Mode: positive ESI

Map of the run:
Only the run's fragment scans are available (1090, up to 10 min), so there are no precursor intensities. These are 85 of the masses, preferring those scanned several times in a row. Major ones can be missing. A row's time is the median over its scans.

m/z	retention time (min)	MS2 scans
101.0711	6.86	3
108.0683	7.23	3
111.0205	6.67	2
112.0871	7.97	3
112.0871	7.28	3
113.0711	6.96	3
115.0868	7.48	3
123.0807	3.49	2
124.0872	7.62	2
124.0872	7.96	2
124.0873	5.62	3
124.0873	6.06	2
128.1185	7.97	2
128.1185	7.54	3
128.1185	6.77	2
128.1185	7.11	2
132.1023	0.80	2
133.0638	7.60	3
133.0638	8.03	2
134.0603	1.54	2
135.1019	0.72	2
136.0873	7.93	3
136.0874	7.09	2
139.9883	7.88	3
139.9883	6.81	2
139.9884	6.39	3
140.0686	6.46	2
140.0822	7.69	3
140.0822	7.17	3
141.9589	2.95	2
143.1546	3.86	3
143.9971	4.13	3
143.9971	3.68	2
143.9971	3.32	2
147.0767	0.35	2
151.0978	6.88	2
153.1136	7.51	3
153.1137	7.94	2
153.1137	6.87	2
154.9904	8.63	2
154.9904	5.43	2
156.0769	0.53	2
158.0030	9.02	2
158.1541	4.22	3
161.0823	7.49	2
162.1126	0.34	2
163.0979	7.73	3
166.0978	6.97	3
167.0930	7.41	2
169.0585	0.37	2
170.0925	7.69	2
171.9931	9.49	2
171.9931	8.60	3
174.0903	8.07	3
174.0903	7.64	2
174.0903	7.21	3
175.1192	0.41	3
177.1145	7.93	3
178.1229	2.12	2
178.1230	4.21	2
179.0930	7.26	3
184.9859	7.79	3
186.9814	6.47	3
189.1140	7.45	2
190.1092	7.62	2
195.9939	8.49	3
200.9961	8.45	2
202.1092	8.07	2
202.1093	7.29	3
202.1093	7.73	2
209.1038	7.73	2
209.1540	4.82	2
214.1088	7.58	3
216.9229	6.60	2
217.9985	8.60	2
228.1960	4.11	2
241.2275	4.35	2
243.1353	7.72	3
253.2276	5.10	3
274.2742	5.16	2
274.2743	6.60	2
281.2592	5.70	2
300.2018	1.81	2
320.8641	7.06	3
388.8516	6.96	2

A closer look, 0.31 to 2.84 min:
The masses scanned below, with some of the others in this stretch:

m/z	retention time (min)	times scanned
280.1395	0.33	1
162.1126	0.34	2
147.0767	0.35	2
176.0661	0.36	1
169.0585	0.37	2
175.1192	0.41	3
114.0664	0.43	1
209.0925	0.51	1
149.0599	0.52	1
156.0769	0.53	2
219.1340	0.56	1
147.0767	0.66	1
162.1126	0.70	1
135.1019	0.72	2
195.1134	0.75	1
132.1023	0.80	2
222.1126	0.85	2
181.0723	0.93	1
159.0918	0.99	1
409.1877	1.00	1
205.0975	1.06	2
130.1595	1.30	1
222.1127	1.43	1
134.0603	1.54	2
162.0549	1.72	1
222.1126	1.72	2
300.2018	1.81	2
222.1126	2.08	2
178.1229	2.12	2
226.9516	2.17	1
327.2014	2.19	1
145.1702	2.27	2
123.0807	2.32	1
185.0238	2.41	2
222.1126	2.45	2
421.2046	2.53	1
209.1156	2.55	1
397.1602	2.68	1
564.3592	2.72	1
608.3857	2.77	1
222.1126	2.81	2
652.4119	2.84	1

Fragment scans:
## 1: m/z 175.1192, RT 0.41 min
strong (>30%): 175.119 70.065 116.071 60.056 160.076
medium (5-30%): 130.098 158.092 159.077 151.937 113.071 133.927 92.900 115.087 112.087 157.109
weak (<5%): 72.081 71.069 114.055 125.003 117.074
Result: Tentative: Arginine (C6H14N4O2, [M+H]+), N=C(N)NCCCC(N)C(=O)O, or a close isomer. Compound class: Carboxylic acids and derivatives.
Peaks: m/z 175.119 precursor; m/z 158.092 C6H12N3O2+ (loss of NH3); m/z 157.109 C6H13N4O+ (loss of H2O); m/z 130.098 C5H12N3O+ (loss of CH3NO); m/z 116.071 C5H10NO2+ (loss of CH5N3); m/z 115.087 C5H11N2O+ (loss of CH4N2O); m/z 113.071 C5H9N2O+ (loss of CH6N2O); m/z 112.087 C5H10N3+ (loss of CH5NO2); m/z 72.081 C4H10N+; m/z 70.065 C4H8N+

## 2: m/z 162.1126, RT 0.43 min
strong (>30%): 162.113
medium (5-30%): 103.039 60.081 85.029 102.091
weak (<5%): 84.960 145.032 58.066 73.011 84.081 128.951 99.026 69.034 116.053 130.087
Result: Composition C7H16NO3+; not identified further.
Peaks: m/z 162.113 precursor; m/z 130.087 C6H12NO2+ (loss of CH4O); m/z 103.039 C4H7O3+ (loss of C3H9N); m/z 102.091 C5H12NO+ (loss of C2H4O2); m/z 85.029 C4H5O2+; m/z 84.081 C5H10N+ (loss of C2H6O3); m/z 69.034 C4H5O+; m/z 60.081 C3H10N+; m/z 58.066 C3H8N+

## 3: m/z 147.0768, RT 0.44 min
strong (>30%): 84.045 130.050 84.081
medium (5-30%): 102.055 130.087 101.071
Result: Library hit: Glutamine; C5H10N2O3; [M+H]+; N=C(O)CCC(N)C(=O)O.
Peaks: m/z 130.050 C5H8NO3+ (loss of NH3); m/z 102.055 C4H8NO2+ (loss of CH3NO); m/z 101.071 C4H9N2O+ (loss of CH2O2); m/z 84.045 C4H6NO+ (loss of CH5NO2)

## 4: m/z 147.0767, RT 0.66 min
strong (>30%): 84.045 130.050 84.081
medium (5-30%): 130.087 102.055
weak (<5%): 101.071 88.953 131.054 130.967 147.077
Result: [M+H]+ of C5H10N2O3: Glutamine, NC(=O)CCC(N)C(=O)O. Likely class: Carboxylic acids and derivatives.
Peaks: m/z 147.077 precursor; m/z 130.050 C5H8NO3+ (loss of NH3); m/z 102.055 C4H8NO2+ (loss of CH3NO); m/z 101.071 C4H9N2O+ (loss of CH2O2); m/z 84.045 C4H6NO+ (loss of CH5NO2)
Ranked candidates for C5H10N2O3 [M+H]+: 0.96 Glutamine, NC(=O)CCC(N)C(=O)O; 0.04 other

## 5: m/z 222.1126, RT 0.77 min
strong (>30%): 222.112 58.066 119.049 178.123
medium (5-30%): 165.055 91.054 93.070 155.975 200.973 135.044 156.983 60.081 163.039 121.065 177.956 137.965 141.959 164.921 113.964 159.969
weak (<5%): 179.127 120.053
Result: Composition C12H16NO3+; not identified further.
Peaks: m/z 222.112 precursor; m/z 178.123 C11H16NO+ (loss of CO2); m/z 165.055 C9H9O3+ (loss of C3H7N); m/z 163.039 C9H7O3+ (loss of C3H9N); m/z 135.044 C8H7O2+ (loss of C4H9NO); m/z 121.065 C8H9O+; m/z 119.049 C8H7O+; m/z 93.070 C7H9+; m/z 91.054 C7H7+; m/z 60.081 C3H10N+; m/z 58.066 C3H8N+

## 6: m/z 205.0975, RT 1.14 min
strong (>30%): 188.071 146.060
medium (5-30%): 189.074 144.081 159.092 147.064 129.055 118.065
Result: C11H12N2O2, seen as [M+H]+. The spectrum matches Tryptophan, NC(Cc1c[nH]c2ccccc12)C(=O)O (MSI level 2). The spectrum does not separate it from O=C(O)CNCc1c[nH]c2ccccc12.
Peaks: m/z 188.071 C11H10NO2+ (loss of NH3); m/z 159.092 C10H11N2+ (loss of CH2O2); m/z 146.060 C9H8NO+ (loss of C2H5NO); m/z 144.081 C10H10N+ (loss of CH3NO2); m/z 118.065 C8H8N+ (loss of C3H5NO2)

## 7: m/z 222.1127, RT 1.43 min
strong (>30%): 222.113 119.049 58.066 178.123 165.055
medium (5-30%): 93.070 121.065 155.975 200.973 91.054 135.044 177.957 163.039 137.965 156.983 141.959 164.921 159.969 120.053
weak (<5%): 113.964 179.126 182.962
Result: Composition C12H16NO3+; not identified further.
Peaks: m/z 222.113 precursor; m/z 178.123 C11H16NO+ (loss of CO2); m/z 165.055 C9H9O3+ (loss of C3H7N); m/z 163.039 C9H7O3+ (loss of C3H9N); m/z 135.044 C8H7O2+ (loss of C4H9NO); m/z 121.065 C8H9O+; m/z 119.049 C8H7O+; m/z 93.070 C7H9+; m/z 91.054 C7H7+; m/z 58.066 C3H8N+

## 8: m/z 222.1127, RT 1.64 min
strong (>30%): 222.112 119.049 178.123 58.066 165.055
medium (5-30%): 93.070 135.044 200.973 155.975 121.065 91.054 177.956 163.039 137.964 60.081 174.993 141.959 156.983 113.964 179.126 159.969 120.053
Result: Composition C12H16NO3+; not identified further.
Peaks: m/z 222.112 precursor; m/z 178.123 C11H16NO+ (loss of CO2); m/z 165.055 C9H9O3+ (loss of C3H7N); m/z 163.039 C9H7O3+ (loss of C3H9N); m/z 135.044 C8H7O2+ (loss of C4H9NO); m/z 121.065 C8H9O+; m/z 119.049 C8H7O+; m/z 93.070 C7H9+; m/z 91.054 C7H7+; m/z 60.081 C3H10N+; m/z 58.066 C3H8N+

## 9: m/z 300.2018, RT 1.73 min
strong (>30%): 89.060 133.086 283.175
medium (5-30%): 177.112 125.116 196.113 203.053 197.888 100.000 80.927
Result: [M+NH4]+ of C12H26O7: Hexaethylene glycol, OCCOCCOCCOCCOCCOCCO.
Peaks: m/z 283.175 C12H27O7+ (loss of NH3); m/z 133.086 C6H13O3+ (piece *CCOCCOCCO); m/z 89.060 C4H9O2+ (piece *CCOCCO)
Ranked candidates for C12H26O7 [M+NH4]+: 0.92 Hexaethylene glycol, OCCOCCOCCOCCOCCOCCO; 0.08 other

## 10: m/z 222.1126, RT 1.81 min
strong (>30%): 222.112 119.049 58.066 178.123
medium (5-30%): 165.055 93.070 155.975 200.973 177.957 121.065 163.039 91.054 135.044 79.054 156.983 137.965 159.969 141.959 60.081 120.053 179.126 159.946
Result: Composition C12H16NO3+; not identified further.
Peaks: m/z 222.112 precursor; m/z 178.123 C11H16NO+ (loss of CO2); m/z 165.055 C9H9O3+ (loss of C3H7N); m/z 163.039 C9H7O3+ (loss of C3H9N); m/z 135.044 C8H7O2+ (loss of C4H9NO); m/z 121.065 C8H9O+; m/z 119.049 C8H7O+; m/z 93.070 C7H9+; m/z 91.054 C7H7+; m/z 79.054 C6H7+; m/z 60.081 C3H10N+; m/z 58.066 C3H8N+

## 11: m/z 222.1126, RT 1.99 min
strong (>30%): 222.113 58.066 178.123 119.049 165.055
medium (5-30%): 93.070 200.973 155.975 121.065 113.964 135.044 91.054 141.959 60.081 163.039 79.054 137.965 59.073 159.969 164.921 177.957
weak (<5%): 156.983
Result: Composition C12H16NO3+; not identified further.
Peaks: m/z 222.113 precursor; m/z 178.123 C11H16NO+ (loss of CO2); m/z 165.055 C9H9O3+ (loss of C3H7N); m/z 163.039 C9H7O3+ (loss of C3H9N); m/z 135.044 C8H7O2+ (loss of C4H9NO); m/z 121.065 C8H9O+; m/z 119.049 C8H7O+; m/z 93.070 C7H9+; m/z 91.054 C7H7+; m/z 79.054 C6H7+; m/z 60.081 C3H10N+; m/z 58.066 C3H8N+

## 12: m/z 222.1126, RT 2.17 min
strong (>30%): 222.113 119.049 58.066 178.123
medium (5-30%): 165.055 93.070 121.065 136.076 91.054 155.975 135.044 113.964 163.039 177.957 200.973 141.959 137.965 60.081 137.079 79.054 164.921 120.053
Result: Composition C12H16NO3+; not identified further.
Peaks: m/z 222.113 precursor; m/z 178.123 C11H16NO+ (loss of CO2); m/z 165.055 C9H9O3+ (loss of C3H7N); m/z 163.039 C9H7O3+ (loss of C3H9N); m/z 136.076 C8H10NO+ (loss of C4H6O2); m/z 135.044 C8H7O2+ (loss of C4H9NO); m/z 121.065 C8H9O+; m/z 119.049 C8H7O+; m/z 93.070 C7H9+; m/z 91.054 C7H7+; m/z 79.054 C6H7+; m/z 60.081 C3H10N+; m/z 58.066 C3H8N+

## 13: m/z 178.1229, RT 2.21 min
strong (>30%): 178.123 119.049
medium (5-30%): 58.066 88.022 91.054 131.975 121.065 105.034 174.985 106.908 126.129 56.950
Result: Composition C11H16NO+; not identified further.
Peaks: m/z 178.123 precursor; m/z 121.065 C8H9O+ (loss of C3H7N); m/z 119.049 C8H7O+ (loss of C3H9N); m/z 105.034 C7H5O+ (loss of C4H11N); m/z 91.054 C7H7+ (loss of C4H9NO); m/z 58.066 C3H8N+
Ranked candidates for C11H16NO [M]+: 0.16 (3-formylphenyl)methyl-trimethylazanium, C[N+](C)(C)Cc1cccc(C=O)c1; 0.16 (2-formylphenyl)methyl-trimethylazanium, C[N+](C)(C)Cc1ccccc1C=O; 0.16 trimethyl(phenacyl)azanium, C[N+](C)(C)CC(=O)c1ccccc1; 0.04 (4-formylphenyl)methyl-trimethylazanium, C[N+](C)(C)Cc1ccc(C=O)cc1; 0.48 other

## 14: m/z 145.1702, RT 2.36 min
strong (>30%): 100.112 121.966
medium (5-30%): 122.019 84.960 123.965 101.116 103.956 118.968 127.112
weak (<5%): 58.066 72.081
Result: Likely formula C8H20N2 ([M+H]+, ion C8H21N2+). Likely class: Organonitrogen compounds.
Peaks: m/z 100.112 C6H14N+ (loss of C2H7N); m/z 72.081 C4H10N+ (loss of C4H11N); m/z 58.066 C3H8N+ (loss of C5H13N)
Ranked candidates for C8H20N2 [M+H]+: 0.32 N,N'-diethylbutane-1,4-diamine, CCNCCCCNCC; 0.68 other

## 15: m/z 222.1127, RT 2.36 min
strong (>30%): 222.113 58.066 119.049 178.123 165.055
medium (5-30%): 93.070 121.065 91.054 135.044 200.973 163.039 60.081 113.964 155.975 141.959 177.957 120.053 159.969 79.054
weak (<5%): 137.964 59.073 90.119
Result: Composition C12H16NO3+; not identified further.
Peaks: m/z 222.113 precursor; m/z 178.123 C11H16NO+ (loss of CO2); m/z 165.055 C9H9O3+ (loss of C3H7N); m/z 163.039 C9H7O3+ (loss of C3H9N); m/z 135.044 C8H7O2+ (loss of C4H9NO); m/z 121.065 C8H9O+; m/z 119.049 C8H7O+; m/z 93.070 C7H9+; m/z 91.054 C7H7+; m/z 79.054 C6H7+; m/z 60.081 C3H10N+; m/z 58.066 C3H8N+

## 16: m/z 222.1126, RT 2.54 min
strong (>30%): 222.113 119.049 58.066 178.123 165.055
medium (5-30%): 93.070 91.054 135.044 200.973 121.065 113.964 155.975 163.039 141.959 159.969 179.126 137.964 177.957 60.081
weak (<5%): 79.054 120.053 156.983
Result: Composition C12H16NO3+; not identified further.
Peaks: m/z 222.113 precursor; m/z 178.123 C11H16NO+ (loss of CO2); m/z 165.055 C9H9O3+ (loss of C3H7N); m/z 163.039 C9H7O3+ (loss of C3H9N); m/z 135.044 C8H7O2+ (loss of C4H9NO); m/z 121.065 C8H9O+; m/z 119.049 C8H7O+; m/z 93.070 C7H9+; m/z 91.054 C7H7+; m/z 79.054 C6H7+; m/z 60.081 C3H10N+; m/z 58.066 C3H8N+

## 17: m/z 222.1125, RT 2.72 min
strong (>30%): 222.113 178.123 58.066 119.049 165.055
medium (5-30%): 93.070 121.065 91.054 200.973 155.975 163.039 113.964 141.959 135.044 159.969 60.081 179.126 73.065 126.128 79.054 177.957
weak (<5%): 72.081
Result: Composition C12H16NO3+; not identified further.
Peaks: m/z 222.113 precursor; m/z 178.123 C11H16NO+ (loss of CO2); m/z 165.055 C9H9O3+ (loss of C3H7N); m/z 163.039 C9H7O3+ (loss of C3H9N); m/z 135.044 C8H7O2+ (loss of C4H9NO); m/z 121.065 C8H9O+; m/z 119.049 C8H7O+; m/z 93.070 C7H9+; m/z 91.054 C7H7+; m/z 79.054 C6H7+; m/z 73.065 C4H9O+; m/z 72.081 C4H10N+; m/z 60.081 C3H10N+; m/z 58.066 C3H8N+

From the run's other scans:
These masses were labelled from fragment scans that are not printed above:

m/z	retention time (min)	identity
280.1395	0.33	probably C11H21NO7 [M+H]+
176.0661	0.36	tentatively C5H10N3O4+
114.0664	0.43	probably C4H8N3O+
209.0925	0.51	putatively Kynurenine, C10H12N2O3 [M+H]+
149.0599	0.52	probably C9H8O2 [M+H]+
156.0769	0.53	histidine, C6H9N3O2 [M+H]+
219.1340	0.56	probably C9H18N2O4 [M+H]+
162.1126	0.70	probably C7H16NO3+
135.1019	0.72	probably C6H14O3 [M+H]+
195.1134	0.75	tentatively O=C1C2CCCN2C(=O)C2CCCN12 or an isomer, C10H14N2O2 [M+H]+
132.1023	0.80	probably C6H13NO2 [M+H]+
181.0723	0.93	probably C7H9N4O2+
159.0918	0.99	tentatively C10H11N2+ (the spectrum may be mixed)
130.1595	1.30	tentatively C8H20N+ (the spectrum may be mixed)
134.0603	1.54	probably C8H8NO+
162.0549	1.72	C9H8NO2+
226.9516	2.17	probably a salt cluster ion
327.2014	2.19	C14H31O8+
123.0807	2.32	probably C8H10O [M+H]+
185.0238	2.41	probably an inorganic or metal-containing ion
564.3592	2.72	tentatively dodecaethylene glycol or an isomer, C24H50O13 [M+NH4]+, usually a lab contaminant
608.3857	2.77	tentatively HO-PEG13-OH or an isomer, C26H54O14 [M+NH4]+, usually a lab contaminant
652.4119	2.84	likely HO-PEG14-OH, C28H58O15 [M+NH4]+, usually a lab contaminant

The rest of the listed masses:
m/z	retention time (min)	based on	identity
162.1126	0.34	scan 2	C7H16NO3+
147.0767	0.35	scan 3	putatively Glutamine, C5H10N2O3 [M+H]+
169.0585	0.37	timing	probably [M+Na]+ of the molecule that gives 147.0767 (putatively Glutamine)
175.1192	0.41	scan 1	tentatively Arginine or an isomer, C6H14N4O2 [M+H]+
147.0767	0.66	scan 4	Glutamine, C5H10N2O3 [M+H]+
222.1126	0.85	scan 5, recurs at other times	C12H16NO3+ (perhaps background, or a peak's tail)
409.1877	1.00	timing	probably [2M+H]+ of the molecule that gives 205.0975 (putatively Tryptophan or an isomer)
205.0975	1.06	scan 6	putatively Tryptophan or an isomer, C11H12N2O2 [M+H]+
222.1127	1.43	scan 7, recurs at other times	C12H16NO3+ (perhaps background, or a peak's tail)
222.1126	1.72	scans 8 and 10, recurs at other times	C12H16NO3+ (perhaps background, or a peak's tail)
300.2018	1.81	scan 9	Hexaethylene glycol, C12H26O7 [M+NH4]+, usually a lab contaminant
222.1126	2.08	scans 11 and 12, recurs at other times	C12H16NO3+ (perhaps background, or a peak's tail)
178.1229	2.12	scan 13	C11H16NO+
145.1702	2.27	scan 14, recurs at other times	probably C8H20N2 [M+H]+ (perhaps background, or a peak's tail)
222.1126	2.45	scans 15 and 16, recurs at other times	C12H16NO3+ (perhaps background, or a peak's tail)
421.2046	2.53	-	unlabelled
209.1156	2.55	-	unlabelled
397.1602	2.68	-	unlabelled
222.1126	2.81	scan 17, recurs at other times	C12H16NO3+ (perhaps background, or a peak's tail)

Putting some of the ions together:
- At 0.35 min, 2 masses probably come from one molecule, putatively Glutamine (C5H10N2O3): 147.0767 [M+H]+ and 169.0585 [M+Na]+.
- At 1.06 min, 2 masses probably come from one molecule, putatively Tryptophan or an isomer (C11H12N2O2): 205.0975 [M+H]+ and 409.1877 [2M+H]+.